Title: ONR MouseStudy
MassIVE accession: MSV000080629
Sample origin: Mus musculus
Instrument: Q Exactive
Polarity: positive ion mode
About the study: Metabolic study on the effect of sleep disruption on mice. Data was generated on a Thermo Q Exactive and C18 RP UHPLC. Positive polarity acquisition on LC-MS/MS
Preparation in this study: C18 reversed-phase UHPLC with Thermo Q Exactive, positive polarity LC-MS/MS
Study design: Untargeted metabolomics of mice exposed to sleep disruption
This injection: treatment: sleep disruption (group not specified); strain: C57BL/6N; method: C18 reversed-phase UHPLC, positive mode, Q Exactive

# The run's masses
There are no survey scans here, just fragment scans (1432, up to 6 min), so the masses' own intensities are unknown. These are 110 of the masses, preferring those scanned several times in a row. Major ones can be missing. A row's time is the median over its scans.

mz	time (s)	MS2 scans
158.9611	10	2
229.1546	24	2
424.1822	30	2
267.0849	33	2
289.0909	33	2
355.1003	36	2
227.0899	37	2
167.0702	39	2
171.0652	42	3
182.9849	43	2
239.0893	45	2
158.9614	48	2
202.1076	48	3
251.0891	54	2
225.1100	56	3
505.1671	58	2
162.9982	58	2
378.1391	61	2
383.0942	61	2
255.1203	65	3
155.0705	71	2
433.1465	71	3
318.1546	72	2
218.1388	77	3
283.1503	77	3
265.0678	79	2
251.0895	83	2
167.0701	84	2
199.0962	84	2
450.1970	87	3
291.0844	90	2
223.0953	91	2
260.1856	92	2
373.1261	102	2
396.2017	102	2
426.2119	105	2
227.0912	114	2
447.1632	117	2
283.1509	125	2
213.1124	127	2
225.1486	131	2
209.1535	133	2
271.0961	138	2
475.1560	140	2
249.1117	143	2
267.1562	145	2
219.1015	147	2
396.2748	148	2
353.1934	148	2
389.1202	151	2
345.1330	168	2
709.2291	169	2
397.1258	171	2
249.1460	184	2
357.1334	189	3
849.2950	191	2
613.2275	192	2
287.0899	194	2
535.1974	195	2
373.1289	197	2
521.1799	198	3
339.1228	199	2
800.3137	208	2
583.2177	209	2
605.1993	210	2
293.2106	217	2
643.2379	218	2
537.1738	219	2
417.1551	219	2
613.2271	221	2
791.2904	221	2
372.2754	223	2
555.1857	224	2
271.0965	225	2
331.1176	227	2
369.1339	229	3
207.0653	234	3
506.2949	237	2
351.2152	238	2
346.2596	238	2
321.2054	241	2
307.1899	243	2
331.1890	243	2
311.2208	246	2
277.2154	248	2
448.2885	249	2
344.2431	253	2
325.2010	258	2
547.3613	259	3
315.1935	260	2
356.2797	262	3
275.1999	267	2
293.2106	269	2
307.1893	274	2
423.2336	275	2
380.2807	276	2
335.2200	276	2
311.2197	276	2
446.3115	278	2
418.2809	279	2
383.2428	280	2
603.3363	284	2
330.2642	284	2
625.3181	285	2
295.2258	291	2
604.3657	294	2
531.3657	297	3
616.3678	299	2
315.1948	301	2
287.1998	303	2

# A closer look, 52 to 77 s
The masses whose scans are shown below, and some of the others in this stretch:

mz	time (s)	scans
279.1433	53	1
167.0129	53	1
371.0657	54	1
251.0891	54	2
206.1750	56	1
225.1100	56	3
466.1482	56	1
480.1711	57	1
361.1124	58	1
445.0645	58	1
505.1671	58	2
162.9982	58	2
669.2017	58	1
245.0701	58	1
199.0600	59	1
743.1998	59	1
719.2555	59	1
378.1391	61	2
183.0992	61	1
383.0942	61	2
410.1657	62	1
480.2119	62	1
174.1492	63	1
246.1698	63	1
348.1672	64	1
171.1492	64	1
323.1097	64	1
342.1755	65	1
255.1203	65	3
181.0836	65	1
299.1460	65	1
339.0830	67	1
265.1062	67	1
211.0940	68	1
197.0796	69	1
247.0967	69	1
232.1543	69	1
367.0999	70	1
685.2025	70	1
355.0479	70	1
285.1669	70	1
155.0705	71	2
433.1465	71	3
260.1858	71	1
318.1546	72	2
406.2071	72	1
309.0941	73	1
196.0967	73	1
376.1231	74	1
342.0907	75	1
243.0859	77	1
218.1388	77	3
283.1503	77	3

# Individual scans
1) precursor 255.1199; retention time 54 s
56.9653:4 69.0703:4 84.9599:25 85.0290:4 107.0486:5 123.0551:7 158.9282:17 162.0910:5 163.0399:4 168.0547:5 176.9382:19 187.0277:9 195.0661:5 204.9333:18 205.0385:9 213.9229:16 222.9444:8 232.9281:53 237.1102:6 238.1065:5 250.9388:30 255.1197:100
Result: Likely inorganic or metal-containing ion.

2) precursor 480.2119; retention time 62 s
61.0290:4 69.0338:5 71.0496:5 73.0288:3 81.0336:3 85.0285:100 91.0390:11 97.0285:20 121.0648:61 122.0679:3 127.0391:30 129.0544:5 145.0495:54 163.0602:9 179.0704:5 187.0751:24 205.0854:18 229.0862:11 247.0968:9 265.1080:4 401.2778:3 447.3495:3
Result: By mass alone: 127.0391 C6H7O3+, 121.0648 C8H9O+, 97.0285 C5H5O2+, 91.0390 C3H7O3+, 85.0285 C4H5O2+, 71.0496 C4H7O+, 69.0338 C4H5O+. Formula candidates: C26H30N3O6+ 0.09. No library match.

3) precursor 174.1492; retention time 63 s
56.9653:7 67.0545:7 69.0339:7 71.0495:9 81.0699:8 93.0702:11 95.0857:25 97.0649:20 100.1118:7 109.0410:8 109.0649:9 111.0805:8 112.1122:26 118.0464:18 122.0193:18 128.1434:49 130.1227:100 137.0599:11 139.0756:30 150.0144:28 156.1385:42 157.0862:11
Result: Ion C9H20NO2+, likely [M+H]+ of C9H19NO2; structure open.
Assigned peaks: 156.1385 C9H18NO+ (loss of H2O); 130.1227 C7H16NO+ (loss of C2H4O); 128.1434 C8H18N+ (loss of CH2O2); 112.1122 C7H14N+ (loss of C2H6O2); 111.0805 C7H11O+; 100.1118 C6H14N+ (loss of C3H6O2); 97.0649 C6H9O+; 95.0857 C7H11+; 93.0702 C7H9+; 81.0699 C6H9+; 71.0495 C4H7O+; 69.0339 C4H5O+; 67.0545 C5H7+

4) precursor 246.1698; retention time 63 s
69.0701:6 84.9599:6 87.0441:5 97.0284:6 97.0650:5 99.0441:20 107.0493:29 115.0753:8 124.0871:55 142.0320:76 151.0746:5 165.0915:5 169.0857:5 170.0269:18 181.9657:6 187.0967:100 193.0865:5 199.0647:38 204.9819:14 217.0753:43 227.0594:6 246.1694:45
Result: Ion formula C12H24NO4+; adduct and structure open.

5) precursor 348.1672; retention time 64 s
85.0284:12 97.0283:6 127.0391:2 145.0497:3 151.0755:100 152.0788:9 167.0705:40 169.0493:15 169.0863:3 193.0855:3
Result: Likely COc1cc(CCO)ccc1OC1OC(CO)C(O)C(O)C1O or a close isomer (C15H22O8, [M+NH4]+).
Ranked candidates for C15H22O8 [M+NH4]+: COc1cc(CCO)ccc1OC1OC(CO)C(O)C(O)C1O, p=11%; COc1cc(CCOC2OC(CO)C(O)C(O)C2O)ccc1O, p=8%; COc1ccc(CCO)cc1OC1OC(CO)C(O)C(O)C1O (in silico), p=3%; other, p=78%
Assigned peaks: 169.0493 C8H9O4+; 167.0705 C9H11O3+; 151.0755 C9H11O2+; 97.0283 C5H5O2+; 85.0284 C4H5O2+

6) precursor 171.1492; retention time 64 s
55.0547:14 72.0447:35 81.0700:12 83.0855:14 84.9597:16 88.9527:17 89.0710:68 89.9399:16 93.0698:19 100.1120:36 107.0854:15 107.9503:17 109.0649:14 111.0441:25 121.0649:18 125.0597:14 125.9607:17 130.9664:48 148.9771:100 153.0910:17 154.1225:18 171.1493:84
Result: Ion C9H19N2O+, likely [M+H]+ of C9H18N2O; structure open.

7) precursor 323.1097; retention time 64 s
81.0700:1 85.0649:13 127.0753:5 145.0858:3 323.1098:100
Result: [M+Na]+ of C14H20O7; a weak lead is Salidroside, OCC1OC(OCCc2ccc(O)cc2)C(O)C(O)C1O or something close to it. Another ion of the same compound would help confirm this.
Assigned peaks: 323.1098 C14H20NaO7+ precursor; 145.0858 C7H13O3+; 127.0753 C7H11O2+; 85.0649 C5H9O+; 81.0700 C6H9+

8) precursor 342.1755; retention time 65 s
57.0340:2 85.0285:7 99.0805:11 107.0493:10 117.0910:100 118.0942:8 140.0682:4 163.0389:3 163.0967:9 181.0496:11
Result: Ion C13H28NO9+, likely [M+NH4]+ of C13H24O9; structure open.
Assigned peaks: 181.0496 C9H9O4+; 163.0967 C7H15O4+; 117.0910 C6H13O2+; 107.0493 C7H7O+; 99.0805 C6H11O+; 85.0285 C4H5O2+

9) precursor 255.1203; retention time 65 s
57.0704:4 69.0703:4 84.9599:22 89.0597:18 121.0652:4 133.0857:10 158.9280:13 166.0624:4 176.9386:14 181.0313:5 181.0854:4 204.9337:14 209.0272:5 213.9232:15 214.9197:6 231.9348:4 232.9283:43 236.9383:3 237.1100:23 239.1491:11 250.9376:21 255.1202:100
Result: Likely inorganic or metal-containing ion.

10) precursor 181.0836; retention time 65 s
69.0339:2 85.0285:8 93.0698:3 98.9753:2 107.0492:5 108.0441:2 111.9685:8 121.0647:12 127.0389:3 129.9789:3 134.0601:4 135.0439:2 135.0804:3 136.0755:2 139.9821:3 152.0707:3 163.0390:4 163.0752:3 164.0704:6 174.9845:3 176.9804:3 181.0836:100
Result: By mass alone: 152.0707 C8H10NO2+, 107.0492 C7H7O+, 85.0285 C4H5O2+, 69.0339 C4H5O+. Formula: undetermined. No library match.

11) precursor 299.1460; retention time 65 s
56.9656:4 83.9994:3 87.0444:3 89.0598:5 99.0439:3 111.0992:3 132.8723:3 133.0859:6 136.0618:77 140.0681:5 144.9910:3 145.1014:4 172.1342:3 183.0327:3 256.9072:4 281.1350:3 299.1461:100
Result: Formula candidates: C11H19N6O4+ 0.80. If right, neutral C11H18N6O4, [M+H]+. Assuming C11H19N6O4+: fragment formulas: 281.1350 C11H17N6O3+, 136.0618 C5H6N5+, 133.0859 C6H13O3+, 89.0598 C4H9O2+, 87.0444 C4H7O2+. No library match.

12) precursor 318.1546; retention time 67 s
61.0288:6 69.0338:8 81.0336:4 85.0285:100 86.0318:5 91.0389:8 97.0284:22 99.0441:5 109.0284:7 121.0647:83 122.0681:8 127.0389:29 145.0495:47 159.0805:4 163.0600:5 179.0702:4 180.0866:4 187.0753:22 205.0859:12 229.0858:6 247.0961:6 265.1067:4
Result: Level 2: Salidroside | C14H20O7 | [M+NH4]+ | OCC1OC(OCCc2ccc(O)cc2)C(O)C(O)C1O The isomer 2-[4-(2-hydroxyethyl)phenoxy]-6-(hydroxymethyl)oxane-3,4,5-triol (OCCc1ccc(OC2OC(CO)C(O)C(O)C2O)cc1) fits about as well.
Assigned peaks: 247.0961 C14H15O4+; 229.0858 C14H13O3+; 205.0859 C12H13O3+; 187.0753 C12H11O2+; 163.0600 C6H11O5+; 159.0805 C11H11O+; 145.0495 C6H9O4+; 127.0389 C6H7O3+; 121.0647 C8H9O+; 109.0284 C6H5O2+; 99.0441 C5H7O2+; 97.0284 C5H5O2+; 91.0389 C3H7O3+; 85.0285 C4H5O2+; 81.0336 C5H5O+; 69.0338 C4H5O+; 61.0288 C2H5O2+

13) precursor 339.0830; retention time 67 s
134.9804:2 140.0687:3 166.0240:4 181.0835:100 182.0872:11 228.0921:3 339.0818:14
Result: Comes out with scan 7, and together they fit one molecule, C14H20O7, as [M+Na]+ there and [M+K]+ here. The ion is then C14H20KO7+.

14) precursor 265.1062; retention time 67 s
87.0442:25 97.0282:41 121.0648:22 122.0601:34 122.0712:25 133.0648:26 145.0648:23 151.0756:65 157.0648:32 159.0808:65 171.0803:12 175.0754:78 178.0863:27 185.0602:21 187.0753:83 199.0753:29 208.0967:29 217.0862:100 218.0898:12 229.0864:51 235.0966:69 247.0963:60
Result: Appears at about the same time as scan 12, and together they fit one molecule, C14H20O7, as [M+NH4]+ there and [M+H-2H2O]+ here. So this ion is probably C14H17O5+.
Assigned peaks: 247.0963 C14H15O4+ (loss of H2O); 235.0966 C13H15O4+ (loss of CH2O); 229.0864 C14H13O3+ (loss of 2 H2O); 217.0862 C13H13O3+ (loss of CH4O2); 199.0753 C13H11O2+; 187.0753 C12H11O2+ (loss of C2H6O3); 185.0602 C12H9O2+; 175.0754 C11H11O2+ (loss of C3H6O3); 171.0803 C12H11O+ (loss of C2H6O4); 159.0808 C11H11O+; 157.0648 C11H9O+; 151.0756 C9H11O2+; 145.0648 C10H9O+; 133.0648 C9H9O+; 121.0648 C8H9O+; 97.0282 C5H5O2+; 87.0442 C4H7O2+

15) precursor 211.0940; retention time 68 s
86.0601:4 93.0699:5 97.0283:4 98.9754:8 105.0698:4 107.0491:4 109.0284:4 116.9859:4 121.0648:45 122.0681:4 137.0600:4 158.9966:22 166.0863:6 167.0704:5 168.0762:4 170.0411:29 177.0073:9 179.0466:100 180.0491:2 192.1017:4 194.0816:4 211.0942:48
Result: Formula: undetermined. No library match.

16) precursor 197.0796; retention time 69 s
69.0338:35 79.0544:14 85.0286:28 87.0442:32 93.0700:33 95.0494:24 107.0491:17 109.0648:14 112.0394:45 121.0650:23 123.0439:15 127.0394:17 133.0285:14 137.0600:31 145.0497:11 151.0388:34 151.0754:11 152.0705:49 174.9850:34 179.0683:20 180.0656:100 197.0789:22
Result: Mass differences fit H2O to 179.0683, CH2O2 to 151.0754, C2H6O to 151.0388. By mass alone: 127.0394 C6H7O3+, 121.0650 C8H9O+, 109.0648 C7H9O+, 107.0491 C7H7O+, 95.0494 C6H7O+, 93.0700 C7H9+, 87.0442 C4H7O2+, 85.0286 C4H5O2+, 79.0544 C6H7+, 69.0338 C4H5O+. Formula: undetermined. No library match.

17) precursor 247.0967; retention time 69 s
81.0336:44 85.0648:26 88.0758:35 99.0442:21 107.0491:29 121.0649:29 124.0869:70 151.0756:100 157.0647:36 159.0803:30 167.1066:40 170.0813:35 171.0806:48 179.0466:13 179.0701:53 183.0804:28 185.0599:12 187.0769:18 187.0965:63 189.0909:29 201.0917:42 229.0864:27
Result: Ion C14H15O4+, likely [M+H]+ of C14H14O4; structure open.
Assigned peaks: 229.0864 C14H13O3+ (loss of H2O); 201.0917 C13H13O2+ (loss of CH2O2); 189.0909 C12H13O2+ (loss of C2H2O2); 185.0599 C12H9O2+ (loss of C2H6O2); 183.0804 C13H11O+ (loss of CH2O2 + H2O); 179.0701 C10H11O3+ (loss of C4H4O); 171.0806 C12H11O+ (loss of C2H4O3); 159.0803 C11H11O+ (loss of C3H4O3); 157.0647 C11H9O+ (loss of C3H6O3); 151.0756 C9H11O2+ (loss of C5H4O2); 121.0649 C8H9O+; 107.0491 C7H7O+; 99.0442 C5H7O2+; 85.0648 C5H9O+; 81.0336 C5H5O+

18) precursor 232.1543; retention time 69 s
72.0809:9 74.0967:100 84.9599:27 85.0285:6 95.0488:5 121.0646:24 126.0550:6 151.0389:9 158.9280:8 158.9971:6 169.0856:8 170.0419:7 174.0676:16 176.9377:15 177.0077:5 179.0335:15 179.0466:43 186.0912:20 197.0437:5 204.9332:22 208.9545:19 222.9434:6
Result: Ion formula C11H22NO4+; adduct and structure open. Some main peaks are unassigned, so the spectrum may be mixed.

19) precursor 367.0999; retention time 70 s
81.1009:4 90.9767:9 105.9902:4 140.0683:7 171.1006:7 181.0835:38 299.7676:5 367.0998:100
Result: Ion C15H20NaO9+, likely [M+Na]+ of C15H20O9; structure open. Another ion of the same compound would help confirm this.
Assigned peaks: 367.0998 C15H20NaO9+ precursor; 181.0835 C8H14NaO3+

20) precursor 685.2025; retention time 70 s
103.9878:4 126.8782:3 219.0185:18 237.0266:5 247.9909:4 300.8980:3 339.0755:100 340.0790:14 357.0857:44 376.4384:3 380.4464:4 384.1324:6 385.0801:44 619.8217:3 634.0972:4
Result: Formula candidates: C36H33N2O12+ 0.15. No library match.

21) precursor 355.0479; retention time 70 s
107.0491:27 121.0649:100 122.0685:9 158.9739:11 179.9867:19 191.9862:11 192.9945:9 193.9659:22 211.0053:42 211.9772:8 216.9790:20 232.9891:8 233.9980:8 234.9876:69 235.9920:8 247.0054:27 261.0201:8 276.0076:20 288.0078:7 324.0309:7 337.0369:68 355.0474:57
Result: Mass differences fit H2O to 337.0369. Formula candidates: C15H15O8S+ 0.60. If right, neutral C15H14O8S, [M+H]+. Assuming C15H15O8S+: fragment formulas: 337.0369 C15H13O7S+, 247.0054 C12H7O4S+, 216.9790 C7H5O6S+, 211.0053 C9H7O4S+, 192.9945 C9H5O3S+, 158.9739 C5H3O4S+, 121.0649 C8H9O+, 107.0491 C7H7O+. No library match.

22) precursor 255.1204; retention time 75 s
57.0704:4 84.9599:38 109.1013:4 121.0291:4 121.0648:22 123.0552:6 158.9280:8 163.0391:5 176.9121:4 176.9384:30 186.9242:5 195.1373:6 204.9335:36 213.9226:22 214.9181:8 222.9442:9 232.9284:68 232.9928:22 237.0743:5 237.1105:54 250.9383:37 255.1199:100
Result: Likely inorganic or metal-containing ion.

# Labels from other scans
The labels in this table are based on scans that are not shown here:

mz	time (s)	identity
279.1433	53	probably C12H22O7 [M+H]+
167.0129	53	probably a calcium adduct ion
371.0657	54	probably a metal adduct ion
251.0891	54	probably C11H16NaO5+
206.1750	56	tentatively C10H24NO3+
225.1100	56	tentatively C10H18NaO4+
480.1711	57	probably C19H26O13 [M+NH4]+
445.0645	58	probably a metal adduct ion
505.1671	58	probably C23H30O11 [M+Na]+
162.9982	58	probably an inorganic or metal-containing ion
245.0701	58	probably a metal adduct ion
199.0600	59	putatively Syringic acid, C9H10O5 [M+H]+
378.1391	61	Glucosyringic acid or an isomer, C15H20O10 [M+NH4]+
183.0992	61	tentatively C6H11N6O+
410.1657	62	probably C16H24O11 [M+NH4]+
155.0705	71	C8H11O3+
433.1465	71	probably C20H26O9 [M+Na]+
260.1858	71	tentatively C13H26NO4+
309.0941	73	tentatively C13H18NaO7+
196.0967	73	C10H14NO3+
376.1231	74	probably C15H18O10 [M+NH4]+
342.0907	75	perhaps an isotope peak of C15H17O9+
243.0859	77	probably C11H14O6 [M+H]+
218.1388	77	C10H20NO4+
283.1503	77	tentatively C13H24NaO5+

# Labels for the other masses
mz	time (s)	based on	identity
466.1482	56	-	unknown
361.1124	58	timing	probably [M+H]+ of the molecule that gives 378.1391 (Glucosyringic acid or an isomer)
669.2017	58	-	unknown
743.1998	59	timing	probably [2M+Na]+ of the molecule that gives 378.1391 (Glucosyringic acid or an isomer)
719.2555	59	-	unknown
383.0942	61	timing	probably [M+Na]+ of the molecule that gives 378.1391 (Glucosyringic acid or an isomer)
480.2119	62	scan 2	unknown
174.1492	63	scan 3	probably C9H19NO2 [M+H]+
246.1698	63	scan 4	probably C12H24NO4+
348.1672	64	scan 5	likely COc1cc(CCO)ccc1OC1OC(CO)C(O)C(O)C1O or an isomer, C15H22O8 [M+NH4]+
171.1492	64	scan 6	probably C9H18N2O [M+H]+
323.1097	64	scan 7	tentatively Salidroside or an isomer, C14H20O7 [M+Na]+
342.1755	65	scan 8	probably C13H24O9 [M+NH4]+
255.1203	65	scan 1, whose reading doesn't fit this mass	unknown
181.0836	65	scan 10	unknown
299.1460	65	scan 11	unknown
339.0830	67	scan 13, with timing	probably [M+K]+ of the molecule that gives 323.1097 (tentatively Salidroside or an isomer)
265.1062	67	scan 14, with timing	probably [M+H-2H2O]+ of the molecule that gives 318.1546 (putatively Salidroside or an isomer)
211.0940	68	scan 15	unknown
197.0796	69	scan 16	unknown
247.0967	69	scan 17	probably C14H14O4 [M+H]+
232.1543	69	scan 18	probably C11H22NO4+ (the spectrum may be mixed)
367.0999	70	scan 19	probably C15H20O9 [M+Na]+
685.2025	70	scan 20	unknown
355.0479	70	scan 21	unknown
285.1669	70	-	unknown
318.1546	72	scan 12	putatively Salidroside or an isomer, C14H20O7 [M+NH4]+
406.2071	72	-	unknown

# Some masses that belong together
- At 61 s, 4 masses probably come from one molecule, Glucosyringic acid or an isomer (C15H20O10): 378.1391 [M+NH4]+, 361.1124 [M+H]+, 383.0942 [M+Na]+ and 743.1998 [2M+Na]+.
- At 64 s, 2 masses probably come from one molecule, tentatively Salidroside or an isomer (C14H20O7): 323.1097 [M+Na]+ and 339.0830 [M+K]+.
- At 72 s, 2 masses probably come from one molecule, putatively Salidroside or an isomer (C14H20O7): 318.1546 [M+NH4]+ and 265.1062 [M+H-2H2O]+.